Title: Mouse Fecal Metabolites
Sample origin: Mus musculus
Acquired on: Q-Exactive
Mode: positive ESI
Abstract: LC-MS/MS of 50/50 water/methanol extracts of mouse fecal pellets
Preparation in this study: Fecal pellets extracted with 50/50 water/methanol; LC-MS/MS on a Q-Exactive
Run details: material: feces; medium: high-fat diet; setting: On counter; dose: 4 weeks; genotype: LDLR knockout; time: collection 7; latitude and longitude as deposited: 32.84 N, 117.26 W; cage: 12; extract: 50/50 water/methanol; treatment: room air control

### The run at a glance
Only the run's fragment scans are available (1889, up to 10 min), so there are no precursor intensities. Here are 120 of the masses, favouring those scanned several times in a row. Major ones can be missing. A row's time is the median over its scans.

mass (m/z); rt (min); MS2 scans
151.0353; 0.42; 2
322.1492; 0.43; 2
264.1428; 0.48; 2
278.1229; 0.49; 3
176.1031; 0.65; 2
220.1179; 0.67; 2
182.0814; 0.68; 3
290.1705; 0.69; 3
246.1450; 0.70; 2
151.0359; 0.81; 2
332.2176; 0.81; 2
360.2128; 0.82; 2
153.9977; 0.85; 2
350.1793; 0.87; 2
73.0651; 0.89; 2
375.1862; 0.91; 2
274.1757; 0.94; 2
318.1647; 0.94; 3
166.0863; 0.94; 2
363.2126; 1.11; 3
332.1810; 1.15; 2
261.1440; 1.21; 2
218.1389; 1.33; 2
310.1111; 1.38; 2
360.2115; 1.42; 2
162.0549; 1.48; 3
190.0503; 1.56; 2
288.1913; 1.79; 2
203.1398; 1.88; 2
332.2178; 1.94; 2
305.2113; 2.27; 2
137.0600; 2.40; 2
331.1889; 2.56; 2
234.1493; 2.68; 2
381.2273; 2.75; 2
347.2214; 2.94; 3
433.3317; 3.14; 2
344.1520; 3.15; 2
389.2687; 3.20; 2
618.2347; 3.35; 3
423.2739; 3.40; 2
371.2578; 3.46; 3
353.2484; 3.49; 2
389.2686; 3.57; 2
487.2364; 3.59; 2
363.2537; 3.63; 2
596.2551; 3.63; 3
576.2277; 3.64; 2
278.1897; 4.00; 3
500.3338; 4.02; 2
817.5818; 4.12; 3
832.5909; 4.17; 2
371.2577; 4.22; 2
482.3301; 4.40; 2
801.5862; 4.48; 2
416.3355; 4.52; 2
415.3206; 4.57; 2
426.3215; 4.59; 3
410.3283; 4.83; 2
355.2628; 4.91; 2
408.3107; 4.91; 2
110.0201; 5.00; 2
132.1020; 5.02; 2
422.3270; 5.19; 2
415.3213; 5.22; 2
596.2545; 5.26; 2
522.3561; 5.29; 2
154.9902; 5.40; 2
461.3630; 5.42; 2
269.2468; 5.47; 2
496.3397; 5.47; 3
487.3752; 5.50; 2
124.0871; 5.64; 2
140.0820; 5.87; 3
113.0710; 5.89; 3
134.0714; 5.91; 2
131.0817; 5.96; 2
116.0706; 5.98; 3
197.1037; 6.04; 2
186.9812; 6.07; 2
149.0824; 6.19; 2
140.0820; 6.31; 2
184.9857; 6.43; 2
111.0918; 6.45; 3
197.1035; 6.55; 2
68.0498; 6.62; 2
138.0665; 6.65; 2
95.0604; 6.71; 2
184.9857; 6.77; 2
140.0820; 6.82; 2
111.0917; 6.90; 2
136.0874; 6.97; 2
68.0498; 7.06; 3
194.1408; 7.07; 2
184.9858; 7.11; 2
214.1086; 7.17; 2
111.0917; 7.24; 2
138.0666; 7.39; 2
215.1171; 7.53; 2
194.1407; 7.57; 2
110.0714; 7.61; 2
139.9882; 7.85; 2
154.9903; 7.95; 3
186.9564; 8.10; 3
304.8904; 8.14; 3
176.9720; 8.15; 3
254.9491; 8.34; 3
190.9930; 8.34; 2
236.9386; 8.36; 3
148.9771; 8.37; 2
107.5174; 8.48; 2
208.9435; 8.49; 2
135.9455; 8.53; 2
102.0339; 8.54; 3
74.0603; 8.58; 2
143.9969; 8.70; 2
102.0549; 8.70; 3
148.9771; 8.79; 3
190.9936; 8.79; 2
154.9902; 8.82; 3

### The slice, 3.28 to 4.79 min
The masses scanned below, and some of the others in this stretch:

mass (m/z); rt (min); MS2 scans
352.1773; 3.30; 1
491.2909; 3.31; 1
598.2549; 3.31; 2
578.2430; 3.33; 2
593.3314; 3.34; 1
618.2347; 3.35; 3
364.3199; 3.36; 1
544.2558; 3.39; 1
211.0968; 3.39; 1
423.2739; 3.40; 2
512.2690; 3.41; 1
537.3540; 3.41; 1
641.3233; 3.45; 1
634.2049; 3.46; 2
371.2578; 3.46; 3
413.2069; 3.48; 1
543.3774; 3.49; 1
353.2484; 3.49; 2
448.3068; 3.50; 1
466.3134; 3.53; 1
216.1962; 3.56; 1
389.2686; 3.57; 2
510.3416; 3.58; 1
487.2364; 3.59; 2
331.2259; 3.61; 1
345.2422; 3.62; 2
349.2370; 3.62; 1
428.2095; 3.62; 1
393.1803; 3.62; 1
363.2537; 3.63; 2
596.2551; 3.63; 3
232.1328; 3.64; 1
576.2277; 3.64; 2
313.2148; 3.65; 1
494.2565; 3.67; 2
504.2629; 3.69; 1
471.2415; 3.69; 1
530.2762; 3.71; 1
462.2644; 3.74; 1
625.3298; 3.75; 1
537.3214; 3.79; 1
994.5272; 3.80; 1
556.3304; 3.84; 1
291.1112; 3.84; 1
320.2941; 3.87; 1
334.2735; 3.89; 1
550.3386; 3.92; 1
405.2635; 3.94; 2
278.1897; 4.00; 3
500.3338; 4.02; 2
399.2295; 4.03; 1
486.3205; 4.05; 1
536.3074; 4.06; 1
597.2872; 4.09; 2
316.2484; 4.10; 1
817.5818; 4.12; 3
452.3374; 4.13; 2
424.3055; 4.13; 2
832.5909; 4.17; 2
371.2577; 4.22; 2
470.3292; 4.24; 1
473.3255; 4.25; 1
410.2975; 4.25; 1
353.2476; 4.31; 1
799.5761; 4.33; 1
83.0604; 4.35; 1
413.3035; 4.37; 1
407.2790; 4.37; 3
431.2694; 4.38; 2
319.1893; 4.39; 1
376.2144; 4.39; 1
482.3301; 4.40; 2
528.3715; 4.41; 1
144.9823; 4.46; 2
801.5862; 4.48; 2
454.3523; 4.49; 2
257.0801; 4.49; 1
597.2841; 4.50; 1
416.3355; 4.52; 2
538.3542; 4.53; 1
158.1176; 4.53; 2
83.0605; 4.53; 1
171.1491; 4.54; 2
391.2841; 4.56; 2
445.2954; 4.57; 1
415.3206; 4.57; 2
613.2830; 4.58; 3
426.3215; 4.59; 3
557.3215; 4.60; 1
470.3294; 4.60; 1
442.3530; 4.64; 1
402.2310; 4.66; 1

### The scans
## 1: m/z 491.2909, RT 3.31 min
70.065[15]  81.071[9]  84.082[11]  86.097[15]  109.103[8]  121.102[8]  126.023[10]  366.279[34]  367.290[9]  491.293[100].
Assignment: Fragments with one fitting formula: 121.102 C9H13+, 86.097 C5H12N+, 84.082 C5H10N+, 81.071 C6H9+, 70.065 C4H8N+.

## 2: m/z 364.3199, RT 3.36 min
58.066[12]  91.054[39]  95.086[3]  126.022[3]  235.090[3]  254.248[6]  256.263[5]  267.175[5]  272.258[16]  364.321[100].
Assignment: Ion formula C23H42NO2+; adduct and structure open. (p = 0.95).
Annotated peaks:
58.066 C3H8N+
91.054 C7H7+
95.086 C7H11+
254.248 C16H32NO+
256.263 C16H34NO+
272.258 C16H34NO2+ loss of C7H8
364.321 C23H42NO2+ (precursor)
Ranked candidates for C23H42NO2 [M]+:
benzoxonium chloride, CCCCCCCCCCCC[N+](CCO)(CCO)Cc1ccccc1, p=14%
C[N+](C)(CCCCCCCCCCCCC(O)CO)Cc1ccccc1 (in silico), p=5%
not listed, p=81%

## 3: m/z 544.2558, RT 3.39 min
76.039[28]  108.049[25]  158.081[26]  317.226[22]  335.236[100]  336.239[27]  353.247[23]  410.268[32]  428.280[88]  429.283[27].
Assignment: Ion C26H42NO9S+, likely [M+H]+ of C26H41NO9S; structure open. (p = 0.94). Class: Steroids and steroid derivatives.
Annotated peaks:
76.039 C2H6NO2+
158.081 C7H12NO3+
317.226 C24H29+
335.236 C24H31O+
353.247 C24H33O2+
428.280 C23H40O7+•
Ranked candidates for C26H41NO9S [M+H]+:
CC(CCC(=O)NCC(=O)O)C1CCC2C3C(=O)CC4CC(OS(=O)(=O)O)CCC4(C)C3CC(O)C12C (in silico), p=8%
CC(CCC(=O)NCC(=O)O)C1CCC2C3C(=O)CC4CC(O)CCC4(C)C3CC(OS(=O)(=O)O)C12C (in silico), p=3%
not listed, p=89%

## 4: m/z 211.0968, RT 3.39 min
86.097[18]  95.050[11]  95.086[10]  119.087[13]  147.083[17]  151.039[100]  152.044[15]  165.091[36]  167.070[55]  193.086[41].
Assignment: Formula only (level 4): C11H14O4, [M+H]+.
Annotated peaks:
95.050 C6H7O+
95.086 C7H11+
151.039 C8H7O3+ loss of C3H8O
165.091 C10H13O2+ loss of CH2O2
167.070 C9H11O3+ loss of C2H4O
193.086 C11H13O3+ loss of H2O

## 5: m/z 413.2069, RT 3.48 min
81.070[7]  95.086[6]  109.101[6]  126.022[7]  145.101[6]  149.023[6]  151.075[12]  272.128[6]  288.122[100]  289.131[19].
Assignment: Fragments with one fitting formula: 145.101 C11H13+, 109.101 C8H13+, 95.086 C7H11+, 81.070 C6H9+.

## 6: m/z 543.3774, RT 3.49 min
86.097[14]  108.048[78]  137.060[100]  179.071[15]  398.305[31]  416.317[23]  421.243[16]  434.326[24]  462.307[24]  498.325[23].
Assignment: Fragments with one fitting formula: 86.097 C5H12N+.

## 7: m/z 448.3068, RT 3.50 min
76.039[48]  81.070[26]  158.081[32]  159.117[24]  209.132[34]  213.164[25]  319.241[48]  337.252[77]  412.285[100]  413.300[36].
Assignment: Ion formula C26H42NO5+; adduct and structure open. (p = 1.00).
Annotated peaks:
76.039 C2H6NO2+
81.070 C6H9+
158.081 C7H12NO3+
159.117 C12H15+
209.132 C16H17+
213.164 C16H21+
319.241 C24H31+
337.252 C24H33O+
412.285 C26H38NO3+ loss of 2 H2O

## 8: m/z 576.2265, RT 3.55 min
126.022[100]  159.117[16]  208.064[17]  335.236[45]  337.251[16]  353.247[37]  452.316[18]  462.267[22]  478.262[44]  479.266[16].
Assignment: Ion formula C26H42NO9S2+; adduct and structure open. (p = 0.99). Class: Steroids and steroid derivatives.
Annotated peaks:
126.022 C2H8NO3S+
159.117 C12H15+
208.064 C7H14NO4S+
335.236 C24H31O+
337.251 C24H33O+
353.247 C24H33O2+
462.267 C22H40NO9+
478.262 C26H40NO5S+ loss of H2O4S

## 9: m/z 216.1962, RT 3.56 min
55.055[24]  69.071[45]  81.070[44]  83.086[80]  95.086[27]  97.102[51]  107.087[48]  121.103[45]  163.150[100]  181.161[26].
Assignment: Ion formula C12H26NO2+; adduct and structure open. (p = 1.00).
Annotated peaks:
55.055 C4H7+
69.071 C5H9+
81.070 C6H9+
83.086 C6H11+
95.086 C7H11+
97.102 C7H13+
107.087 C8H11+
Ranked candidates for C12H25NO2 [M+H]+:
12-hydroxydodecanamide, NC(=O)CCCCCCCCCCCO, p=15%
3-hydroxydodecanamide, CCCCCCCCCC(O)CC(N)=O, p=7%
not listed, p=78%

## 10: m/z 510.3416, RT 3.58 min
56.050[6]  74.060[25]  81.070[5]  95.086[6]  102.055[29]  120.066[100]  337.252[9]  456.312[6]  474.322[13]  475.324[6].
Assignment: Ion C28H48NO7+, likely [M+H]+ of C28H47NO7; structure open. (p = 0.92).
Annotated peaks:
56.050 C3H6N+
74.060 C3H8NO+
81.070 C6H9+
95.086 C7H11+
102.055 C4H8NO2+
120.066 C4H10NO3+
456.312 C28H42NO4+ loss of 3 H2O
474.322 C28H44NO5+ loss of 2 H2O
Ranked candidates for C28H47NO7 [M+H]+:
Thr-bMCA, CC(O)C(NC(=O)CCC(C)C1CCC2C3C(O)C(O)C4CC(O)CCC4(C)C3CCC12C)C(=O)O (in silico), p=4%
Thr-CA, CC(O)C(NC(=O)CCC(C)C1CCC2C3C(O)CC4CC(O)CCC4(C)C3CC(O)C12C)C(=O)O, p=3%
CC(CCC(=O)NC(CCO)C(=O)O)C1CCC2C3C(O)C(O)C4CC(O)CCC4(C)C3CCC12C (in silico), p=3%
not listed, p=90%

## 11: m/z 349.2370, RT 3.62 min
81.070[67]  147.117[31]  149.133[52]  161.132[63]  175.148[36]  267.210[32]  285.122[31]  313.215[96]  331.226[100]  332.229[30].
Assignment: Ion formula C21H33O4+; adduct and structure open. (p = 1.00).
Annotated peaks:
81.070 C6H9+
147.117 C11H15+
149.133 C11H17+
161.132 C12H17+
175.148 C13H19+
267.210 C20H27+
313.215 C21H29O2+ loss of 2 H2O
331.226 C21H31O3+ loss of H2O

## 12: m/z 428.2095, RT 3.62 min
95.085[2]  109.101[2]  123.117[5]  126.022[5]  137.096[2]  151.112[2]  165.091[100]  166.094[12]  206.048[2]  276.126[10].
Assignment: Ion C21H34NO6S+, likely [M+H]+ of C21H33NO6S; structure open. (p = 0.91).
Annotated peaks:
123.117 C9H15+
126.022 C2H8NO3S+
165.091 C10H13O2+
276.126 C12H22NO4S+
Ranked candidates for C21H33NO6S [M+H]+:
Cc1c(C)c2c(c(C)c1O)CCC(C)(CCCC(C)C(=O)NCCS(=O)(=O)O)O2 (in silico), p=23%
not listed, p=77%

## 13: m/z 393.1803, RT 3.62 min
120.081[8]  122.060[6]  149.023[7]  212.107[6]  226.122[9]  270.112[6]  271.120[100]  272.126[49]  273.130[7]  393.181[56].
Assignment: Formula candidates: C23H25N2O4+ 0.79; C15H29N4O6S+ 0.21. Top candidate: [M+H]+ of C23H24N2O4. Assuming C23H25N2O4+: fragment formulas: 272.126 C16H18NO3+, 270.112 C16H16NO3+, 226.122 C15H16NO+, 212.107 C14H14NO+, 149.023 C8H5O3+, 122.060 C7H8NO+, 120.081 C8H10N+.

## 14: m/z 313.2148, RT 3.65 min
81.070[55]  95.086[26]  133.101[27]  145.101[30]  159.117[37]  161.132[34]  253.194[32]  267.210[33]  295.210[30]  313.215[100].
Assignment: Ion formula C21H29O2+; adduct and structure open. (p = 0.99).
Annotated peaks:
81.070 C6H9+
95.086 C7H11+
133.101 C10H13+
145.101 C11H13+
159.117 C12H15+
161.132 C12H17+
253.194 C19H25+ loss of C2H4O2
267.210 C20H27+ loss of CH2O2
313.215 C21H29O2+ (precursor)

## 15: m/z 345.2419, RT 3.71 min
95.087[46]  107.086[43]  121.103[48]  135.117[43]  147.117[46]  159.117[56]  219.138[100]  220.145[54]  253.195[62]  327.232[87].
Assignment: Level 3: related to the [M+H-H2O]+ ion of a known compound, CC(C=O)=CCCC(C)C1CCC(C)C12CC=C(C)C(O)C2, with +C2H2O2 (+58.0055 Da). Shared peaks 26, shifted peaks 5. That gives C22H33O3+. Treat the relationship as a lead only.
Annotated peaks:
95.087 C7H11+
107.086 C8H11+
135.117 C10H15+
147.117 C11H15+
159.117 C12H15+
219.138 C14H19O2+
220.145 C14H20O2+•
327.232 C22H31O2+ loss of H2O

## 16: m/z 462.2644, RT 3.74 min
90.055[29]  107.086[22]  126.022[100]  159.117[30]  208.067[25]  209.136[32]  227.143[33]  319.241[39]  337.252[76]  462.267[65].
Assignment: Level 3: related to the [M+H-2H2O]+ ion of (((7a,12b)-7,12-dihydroxy-24-oxocholan-24-yl)amino)ethanesulfonic acid, CC(CCC(=O)NCCS(=O)(=O)O)C1CCC2C3C(O)CC4CCCCC4(C)C3CC(O)C12C, with -H2 (-2.0157 Da). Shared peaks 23, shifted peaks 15. Ion formula C26H40NO4S+. The formula is firmer than the structure.
Annotated peaks:
107.086 C8H11+
126.022 C2H8NO3S+
159.117 C12H15+
227.143 C16H19O+
319.241 C24H31+
337.252 C24H33O+
462.267 C26H40NO4S+ (precursor)

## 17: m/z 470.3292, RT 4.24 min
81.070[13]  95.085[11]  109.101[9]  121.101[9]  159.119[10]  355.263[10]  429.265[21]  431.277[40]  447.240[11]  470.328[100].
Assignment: Fragments with one fitting formula: 121.101 C9H13+, 109.101 C8H13+, 95.085 C7H11+, 81.070 C6H9+.

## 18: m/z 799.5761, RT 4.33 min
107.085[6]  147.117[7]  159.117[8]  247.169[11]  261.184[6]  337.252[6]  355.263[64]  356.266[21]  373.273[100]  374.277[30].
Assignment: Tentative composition C48H79O9+. Another ion of the same compound would help confirm this. (p = 0.63).
Annotated peaks:
107.085 C8H11+
147.117 C11H15+
159.117 C12H15+
247.169 C16H23O2+
261.184 C17H25O2+
337.252 C24H33O+
355.263 C24H35O2+
373.273 C24H37O3+

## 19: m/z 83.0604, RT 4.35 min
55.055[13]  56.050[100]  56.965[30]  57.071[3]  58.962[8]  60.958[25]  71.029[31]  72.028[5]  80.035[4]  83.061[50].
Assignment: Tentatively Fomepizole, Cc1cn[nH]c1 (C4H6N2, [M+H]+). A better scan would help confirm this. (p = 0.62).
Annotated peaks:
56.050 C3H6N+ loss of HCN
83.061 C4H7N2+ (precursor)
Ranked candidates for C4H6N2 [M+H]+:
Fomepizole, Cc1cn[nH]c1, p=62%
4-methylimidazole, Cc1cnc[nH]1, p=6%
not listed, p=32%

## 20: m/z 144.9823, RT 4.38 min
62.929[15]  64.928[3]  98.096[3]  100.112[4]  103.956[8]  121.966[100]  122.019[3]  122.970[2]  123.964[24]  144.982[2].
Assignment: Reads as inorganic or metal-containing ion. (p = 0.80)

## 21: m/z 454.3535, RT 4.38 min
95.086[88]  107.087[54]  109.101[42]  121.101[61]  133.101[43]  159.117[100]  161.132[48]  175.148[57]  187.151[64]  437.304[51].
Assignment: Tentative composition C26H48NO5+. (p = 0.88).
Annotated peaks:
95.086 C7H11+
107.087 C8H11+
109.101 C8H13+
121.101 C9H13+
133.101 C10H13+
159.117 C12H15+
161.132 C12H17+
175.148 C13H19+
Ranked candidates for C26H44O5 [M+NH4]+:
CCC1C(O)C2C3CCC(C(C)CCC(=O)O)C3(C)CC(O)C2C2(C)CCC(O)CC12, p=9%
CCOC(=O)CCC(C)C1CCC2C3C(O)C(O)C4CC(O)CCC4(C)C3CCC12C, p=7%
not listed, p=84%

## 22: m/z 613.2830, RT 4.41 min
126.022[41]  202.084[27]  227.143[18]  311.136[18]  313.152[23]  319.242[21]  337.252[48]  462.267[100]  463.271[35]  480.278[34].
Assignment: Tentatively 3-Sulfocholyltaurine, CC(CCC(=O)NCCS(=O)(=O)O)C1CCC2C3C(O)CC4CC(OS(=O)(=O)O)CCC4(C)C3CC(O)C12C or a related isomer (C26H45NO10S2, [M+NH4]+). (p = 0.52).
Annotated peaks:
126.022 C2H8NO3S+
227.143 C16H19O+
462.267 C22H40NO9+
Ranked candidates for C26H45NO10S2 [M+NH4]+:
3-Sulfocholyltaurine, CC(CCC(=O)NCCS(=O)(=O)O)C1CCC2C3C(O)CC4CC(OS(=O)(=O)O)CCC4(C)C3CC(O)C12C, p=28%
CC(CCC(=O)NCCS(=O)(=O)O)C1CCC2C3C(OS(=O)(=O)O)CC4CC(O)CCC4(C)C3CC(O)C12C, p=14%
CC(CCC(=O)NCCS(=O)(=O)O)C1CCC2C3C(O)CC4CC(O)CCC4(C)C3CC(OS(=O)(=O)O)C12C (in silico), p=3%
not listed, p=55%

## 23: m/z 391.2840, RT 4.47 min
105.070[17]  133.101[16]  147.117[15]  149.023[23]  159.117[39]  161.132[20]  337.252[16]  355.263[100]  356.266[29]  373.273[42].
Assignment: [M+H-H2O]+ of C24H40O5; probably cholic acid, CC(CCC(=O)O)C1CCC2C3C(O)CC4CC(O)CCC4(C)C3CC(O)C12C or a near isomer. (p = 0.74).
Annotated peaks:
105.070 C8H9+
133.101 C10H13+
147.117 C11H15+
149.023 C8H5O3+
159.117 C12H15+
161.132 C12H17+
337.252 C24H33O+ loss of 3 H2O
355.263 C24H35O2+ loss of 2 H2O
373.273 C24H37O3+ loss of H2O
Ranked candidates:
cholic acid, CC(CCC(=O)O)C1CCC2C3C(O)CC4CC(O)CCC4(C)C3CC(O)C12C as [M+H-H2O]+, p=35%
CC(CCC(=O)O)C1CCC2C3CCC4CC(O)CCC4(C)C34OC4CC12C as [M+H]+, p=4%
3beta-Hydroxy-11-oxo-5beta-cholan-24-oic Acid, CC(CCC(=O)O)C1CCC2C3CCC4CC(O)CCC4(C)C3C(=O)CC12C as [M+H]+, p=4%
CC(CCC(=O)O)C1CCC2C3C(O)CC4CC(O)CCC4(C)C3C(O)CC12C as [M+H-H2O]+, p=4%
3alpha,12alpha,15alpha-Trihydroxy-5beta-cholan-24-oic Acid, CC(CCC(=O)O)C1CC(O)C2C3CCC4CC(O)CCC4(C)C3CC(O)C12C as [M+H-H2O]+, p=4%
not listed, p=49%

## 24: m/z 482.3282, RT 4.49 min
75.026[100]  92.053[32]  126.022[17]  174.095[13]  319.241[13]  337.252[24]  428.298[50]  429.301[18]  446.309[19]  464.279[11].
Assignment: Tentatively CSCCNC(=O)CCC(C)C1CCC2C3C(O)CC4CC(O)CCC4(C)C3CC(O)C12C or a related isomer (C27H47NO4S, [M+H]+). (p = 0.52). Class: Steroids and steroid derivatives.
Annotated peaks:
75.026 C3H7S+
92.053 C3H10NS+
126.022 C2H8NO3S+
174.095 C8H16NOS+
319.241 C24H31+
337.252 C24H33O+
428.298 C27H42NOS+ loss of 3 H2O
446.309 C27H44NO2S+ loss of 2 H2O
Ranked candidates for C27H47NO4S [M+H]+:
CSCCNC(=O)CCC(C)C1CCC2C3C(O)CC4CC(O)CCC4(C)C3CC(O)C12C, p=40%
CSCCNC(=O)CCC(C)C1CCC2C3C(O)C(O)C4CC(O)CCC4(C)C3CCC12C, p=13%
not listed, p=47%

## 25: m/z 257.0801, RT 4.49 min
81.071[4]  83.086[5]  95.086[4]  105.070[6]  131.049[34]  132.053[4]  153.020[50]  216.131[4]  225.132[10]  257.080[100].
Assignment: Ion formula C15H13O4+; adduct and structure open.

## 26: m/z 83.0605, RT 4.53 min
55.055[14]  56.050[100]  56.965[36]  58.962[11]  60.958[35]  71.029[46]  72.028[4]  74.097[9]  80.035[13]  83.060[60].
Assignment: Tentatively Fomepizole, Cc1cn[nH]c1 (C4H6N2, [M+H]+).

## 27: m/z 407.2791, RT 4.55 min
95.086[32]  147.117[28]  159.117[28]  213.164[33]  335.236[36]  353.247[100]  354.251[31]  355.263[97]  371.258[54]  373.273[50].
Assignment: Ion C24H39O5+, likely [M+H]+ of C24H38O5; structure open. (p = 0.86).
Annotated peaks:
95.086 C7H11+
147.117 C11H15+
159.117 C12H15+
213.164 C16H21+
335.236 C24H31O+
353.247 C24H33O2+ loss of 3 H2O
371.258 C24H35O3+ loss of 2 H2O
Ranked candidates for C24H38O5 [M+H]+:
3-Dehydrocholic acid, CC(CCC(=O)O)C1CCC2C3C(O)CC4CC(=O)CCC4(C)C3CC(O)C12C, p=18%
6alpha,7alpha-Dihydroxy-3-oxo-5beta-cholan-24-oic Acid, CC(CCC(=O)O)C1CCC2C3C(O)C(O)C4CC(=O)CCC4(C)C3CCC12C, p=8%
CC(CCC(=O)O)C1CCC2C3C(O)CC4CC(O)CCC4(C)C3C(=O)CC12C, p=4%
CC(CCC(=O)O)C1CC(=O)C2C3CCC4CC(O)CCC4(C)C3CC(O)C12C, p=3%
not listed, p=67%

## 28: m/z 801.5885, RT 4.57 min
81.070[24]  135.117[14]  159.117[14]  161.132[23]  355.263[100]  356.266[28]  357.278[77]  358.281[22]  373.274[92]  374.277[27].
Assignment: Fragments with one fitting formula: 161.132 C12H17+, 159.117 C12H15+, 135.117 C10H15+, 81.070 C6H9+.

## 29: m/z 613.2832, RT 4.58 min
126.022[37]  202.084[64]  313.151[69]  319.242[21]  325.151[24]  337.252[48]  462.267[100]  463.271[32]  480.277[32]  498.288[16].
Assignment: Tentatively 3-Sulfocholyltaurine, CC(CCC(=O)NCCS(=O)(=O)O)C1CCC2C3C(O)CC4CC(OS(=O)(=O)O)CCC4(C)C3CC(O)C12C or a related isomer (C26H45NO10S2, [M+NH4]+). (p = 0.51).
Annotated peaks:
126.022 C2H8NO3S+
462.267 C22H40NO9+
480.277 C22H42NO10+
498.288 C23H48NO6S2+
Ranked candidates for C26H45NO10S2 [M+NH4]+:
3-Sulfocholyltaurine, CC(CCC(=O)NCCS(=O)(=O)O)C1CCC2C3C(O)CC4CC(OS(=O)(=O)O)CCC4(C)C3CC(O)C12C, p=16%
CC(CCC(=O)NCCS(=O)(=O)O)C1CCC2C3C(OS(=O)(=O)O)CC4CC(O)CCC4(C)C3CC(O)C12C, p=4%
not listed, p=80%

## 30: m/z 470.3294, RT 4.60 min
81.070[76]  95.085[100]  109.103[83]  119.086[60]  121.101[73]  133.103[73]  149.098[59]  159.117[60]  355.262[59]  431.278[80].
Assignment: Fragments with one fitting formula: 159.117 C12H15+, 121.101 C9H13+, 119.086 C9H11+, 95.085 C7H11+, 81.070 C6H9+.

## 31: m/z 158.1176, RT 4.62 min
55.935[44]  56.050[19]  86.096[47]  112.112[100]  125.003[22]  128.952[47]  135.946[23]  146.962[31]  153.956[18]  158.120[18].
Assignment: Ion C8H16NO2+, likely [M+H]+ of C8H15NO2; structure open. Much of the strong signal is not assigned to this ion.

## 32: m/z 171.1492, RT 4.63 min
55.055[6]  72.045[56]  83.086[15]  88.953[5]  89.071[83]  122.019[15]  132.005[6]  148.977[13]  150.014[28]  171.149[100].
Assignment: Tentatively 3-Cyclohexyl-1,1-dimethylurea, CN(C)C(=O)NC1CCCCC1 (C9H18N2O, [M+H]+). (p = 0.63).
Annotated peaks:
55.055 C4H7+
72.045 C3H6NO+ loss of C6H13N
83.086 C6H11+ loss of C3H8N2O
89.071 C3H9N2O+ loss of C6H10
171.149 C9H19N2O+ (precursor)
Ranked candidates for C9H18N2O [M+H]+:
3-Cyclohexyl-1,1-dimethylurea, CN(C)C(=O)NC1CCCCC1, p=63%
not listed, p=37%

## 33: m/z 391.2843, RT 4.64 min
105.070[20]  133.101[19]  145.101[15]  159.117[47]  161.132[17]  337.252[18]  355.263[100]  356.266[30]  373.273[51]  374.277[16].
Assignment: [M+H-H2O]+ of C24H40O5; probably cholic acid, CC(CCC(=O)O)C1CCC2C3C(O)CC4CC(O)CCC4(C)C3CC(O)C12C or a near isomer. (p = 0.74).
Annotated peaks:
105.070 C8H9+
133.101 C10H13+
145.101 C11H13+
159.117 C12H15+
161.132 C12H17+
337.252 C24H33O+ loss of 3 H2O
355.263 C24H35O2+ loss of 2 H2O
373.273 C24H37O3+ loss of H2O
Ranked candidates:
cholic acid, CC(CCC(=O)O)C1CCC2C3C(O)CC4CC(O)CCC4(C)C3CC(O)C12C as [M+H-H2O]+, p=35%
CC(CCC(=O)O)C1CCC2C3CCC4CC(O)CCC4(C)C34OC4CC12C as [M+H]+, p=4%
3beta-Hydroxy-11-oxo-5beta-cholan-24-oic Acid, CC(CCC(=O)O)C1CCC2C3CCC4CC(O)CCC4(C)C3C(=O)CC12C as [M+H]+, p=4%
CC(CCC(=O)O)C1CCC2C3C(O)CC4CC(O)CCC4(C)C3C(O)CC12C as [M+H-H2O]+, p=4%
3alpha,12alpha,15alpha-Trihydroxy-5beta-cholan-24-oic Acid, CC(CCC(=O)O)C1CC(O)C2C3CCC4CC(O)CCC4(C)C3CC(O)C12C as [M+H-H2O]+, p=4%
not listed, p=49%

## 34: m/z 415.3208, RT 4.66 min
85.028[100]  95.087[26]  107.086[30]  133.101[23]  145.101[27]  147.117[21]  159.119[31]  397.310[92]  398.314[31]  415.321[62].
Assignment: [M+H-2H2O]+ of C27H46O5; probably trihydroxycholestanoic acid, CC(CCCC(C)C1CCC2C3C(O)CC4CC(O)CCC4(C)C3CC(O)C12C)C(=O)O or a near isomer. (p = 0.81).
Annotated peaks:
85.028 C4H5O2+
95.087 C7H11+
107.086 C8H11+
133.101 C10H13+
145.101 C11H13+
147.117 C11H15+
397.310 C27H41O2+ loss of H2O
415.321 C27H43O3+ (precursor)
Ranked candidates for C27H46O5 [M+H-2H2O]+:
trihydroxycholestanoic acid, CC(CCCC(C)C1CCC2C3C(O)CC4CC(O)CCC4(C)C3CC(O)C12C)C(=O)O, p=20%
CC(CCCC(C)C1CC(O)C2C3C(O)CC4CC(O)CCC4(C)C3CCC12C)C(=O)O, p=6%
CCC1C(O)C2C(CC(O)C3(C)C(C(C)CC(C)C(=O)O)CCC23)C2(C)CCC(O)CC12, p=4%
not listed, p=70%

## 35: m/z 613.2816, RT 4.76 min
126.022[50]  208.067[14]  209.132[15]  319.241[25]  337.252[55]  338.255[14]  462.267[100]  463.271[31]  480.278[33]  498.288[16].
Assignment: Tentatively 3-Sulfocholyltaurine, CC(CCC(=O)NCCS(=O)(=O)O)C1CCC2C3C(O)CC4CC(OS(=O)(=O)O)CCC4(C)C3CC(O)C12C or a related isomer (C26H45NO10S2, [M+NH4]+). (p = 0.52).
Annotated peaks:
126.022 C2H8NO3S+
208.067 C10H12N2OS+•
462.267 C22H40NO9+
498.288 C23H48NO6S2+
Ranked candidates for C26H45NO10S2 [M+NH4]+:
3-Sulfocholyltaurine, CC(CCC(=O)NCCS(=O)(=O)O)C1CCC2C3C(O)CC4CC(OS(=O)(=O)O)CCC4(C)C3CC(O)C12C, p=28%
CC(CCC(=O)NCCS(=O)(=O)O)C1CCC2C3C(OS(=O)(=O)O)CC4CC(O)CCC4(C)C3CC(O)C12C, p=14%
CC(CCC(=O)NCCS(=O)(=O)O)C1CCC2C3C(O)CC4CC(O)CCC4(C)C3CC(OS(=O)(=O)O)C12C (in silico), p=3%
not listed, p=55%

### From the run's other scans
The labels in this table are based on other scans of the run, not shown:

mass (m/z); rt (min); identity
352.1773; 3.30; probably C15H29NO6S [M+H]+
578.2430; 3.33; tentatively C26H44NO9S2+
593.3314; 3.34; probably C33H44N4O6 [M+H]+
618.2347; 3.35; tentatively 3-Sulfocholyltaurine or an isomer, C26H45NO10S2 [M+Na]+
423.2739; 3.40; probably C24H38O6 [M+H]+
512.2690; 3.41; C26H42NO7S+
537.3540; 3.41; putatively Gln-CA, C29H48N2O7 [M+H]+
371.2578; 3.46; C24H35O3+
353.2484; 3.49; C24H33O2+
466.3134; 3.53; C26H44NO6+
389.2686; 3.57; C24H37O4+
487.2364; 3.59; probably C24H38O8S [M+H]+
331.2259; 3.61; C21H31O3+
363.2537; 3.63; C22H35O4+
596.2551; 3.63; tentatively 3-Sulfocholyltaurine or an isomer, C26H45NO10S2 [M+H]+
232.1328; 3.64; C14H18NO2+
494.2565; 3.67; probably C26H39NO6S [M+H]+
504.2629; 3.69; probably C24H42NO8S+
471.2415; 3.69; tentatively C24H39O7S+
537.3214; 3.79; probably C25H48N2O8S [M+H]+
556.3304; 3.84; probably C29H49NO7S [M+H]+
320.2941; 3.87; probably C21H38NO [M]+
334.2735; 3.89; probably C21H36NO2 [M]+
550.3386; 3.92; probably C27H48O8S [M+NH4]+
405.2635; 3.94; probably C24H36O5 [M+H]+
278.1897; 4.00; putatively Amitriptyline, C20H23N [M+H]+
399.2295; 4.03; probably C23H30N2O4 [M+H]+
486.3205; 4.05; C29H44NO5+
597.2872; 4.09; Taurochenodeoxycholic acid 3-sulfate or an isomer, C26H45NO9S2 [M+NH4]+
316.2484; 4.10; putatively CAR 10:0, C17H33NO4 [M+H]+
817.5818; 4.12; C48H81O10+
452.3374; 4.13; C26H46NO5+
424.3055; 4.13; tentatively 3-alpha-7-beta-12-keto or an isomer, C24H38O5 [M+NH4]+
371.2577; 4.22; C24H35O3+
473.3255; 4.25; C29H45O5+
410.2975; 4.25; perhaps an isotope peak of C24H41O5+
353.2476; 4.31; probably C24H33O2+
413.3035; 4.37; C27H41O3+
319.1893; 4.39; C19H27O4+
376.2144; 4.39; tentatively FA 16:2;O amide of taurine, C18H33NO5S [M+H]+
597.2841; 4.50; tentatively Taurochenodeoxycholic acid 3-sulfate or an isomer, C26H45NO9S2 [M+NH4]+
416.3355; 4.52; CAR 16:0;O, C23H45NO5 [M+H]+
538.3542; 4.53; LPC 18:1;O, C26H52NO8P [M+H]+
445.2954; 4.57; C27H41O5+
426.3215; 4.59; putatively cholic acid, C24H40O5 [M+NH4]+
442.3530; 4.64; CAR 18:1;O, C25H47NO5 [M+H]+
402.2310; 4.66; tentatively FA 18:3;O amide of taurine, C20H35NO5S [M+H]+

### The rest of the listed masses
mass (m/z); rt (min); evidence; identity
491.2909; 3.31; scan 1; no label
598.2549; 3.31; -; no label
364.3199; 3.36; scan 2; C23H42NO2+
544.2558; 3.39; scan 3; probably C26H41NO9S [M+H]+
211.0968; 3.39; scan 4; probably C11H14O4 [M+H]+
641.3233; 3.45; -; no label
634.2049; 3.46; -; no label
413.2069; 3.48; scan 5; no label
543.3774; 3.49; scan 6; no label
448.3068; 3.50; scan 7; C26H42NO5+
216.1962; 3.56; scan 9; C12H26NO2+
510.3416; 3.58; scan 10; probably C28H47NO7 [M+H]+
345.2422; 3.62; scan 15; C22H33O3+
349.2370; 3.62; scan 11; C21H33O4+
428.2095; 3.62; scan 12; probably C21H33NO6S [M+H]+
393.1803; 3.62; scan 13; no label
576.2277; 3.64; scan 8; C26H42NO9S2+
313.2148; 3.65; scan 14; C21H29O2+
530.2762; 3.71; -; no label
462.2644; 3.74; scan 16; C26H40NO4S+
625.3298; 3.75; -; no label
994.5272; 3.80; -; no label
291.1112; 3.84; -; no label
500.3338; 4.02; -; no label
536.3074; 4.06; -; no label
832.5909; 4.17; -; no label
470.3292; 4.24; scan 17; no label
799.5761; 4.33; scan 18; tentatively C48H79O9+
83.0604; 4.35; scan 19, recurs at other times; tentatively Fomepizole, C4H6N2 [M+H]+ (perhaps background, or a peak's tail)
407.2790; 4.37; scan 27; probably C24H38O5 [M+H]+
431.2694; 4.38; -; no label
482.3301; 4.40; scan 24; tentatively CSCCNC(=O)CCC(C)C1CCC2C3C(O)CC4CC(O)CCC4(C)C3CC(O)C12C or an isomer, C27H47NO4S [M+H]+
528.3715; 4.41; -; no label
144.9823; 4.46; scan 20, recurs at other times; probably an inorganic or metal-containing ion (perhaps background, or a peak's tail)
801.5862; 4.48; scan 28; no label
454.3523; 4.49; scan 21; tentatively C26H48NO5+
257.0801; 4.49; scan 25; probably C15H13O4+
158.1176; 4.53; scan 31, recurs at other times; probably C8H15NO2 [M+H]+ (the spectrum may be mixed) (perhaps background, or a peak's tail)
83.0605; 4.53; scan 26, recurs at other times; tentatively Fomepizole, C4H6N2 [M+H]+ (perhaps background, or a peak's tail)
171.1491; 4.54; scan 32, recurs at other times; tentatively 3-Cyclohexyl-1,1-dimethylurea, C9H18N2O [M+H]+ (perhaps background, or a peak's tail)
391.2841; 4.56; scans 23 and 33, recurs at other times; likely cholic acid or an isomer, C24H40O5 [M+H-H2O]+ (perhaps background, or a peak's tail)
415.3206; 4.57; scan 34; likely trihydroxycholestanoic acid or an isomer, C27H46O5 [M+H-2H2O]+
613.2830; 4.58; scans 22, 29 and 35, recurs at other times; tentatively 3-Sulfocholyltaurine or an isomer, C26H45NO10S2 [M+NH4]+ (perhaps background, or a peak's tail)
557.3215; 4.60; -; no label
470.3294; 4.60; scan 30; no label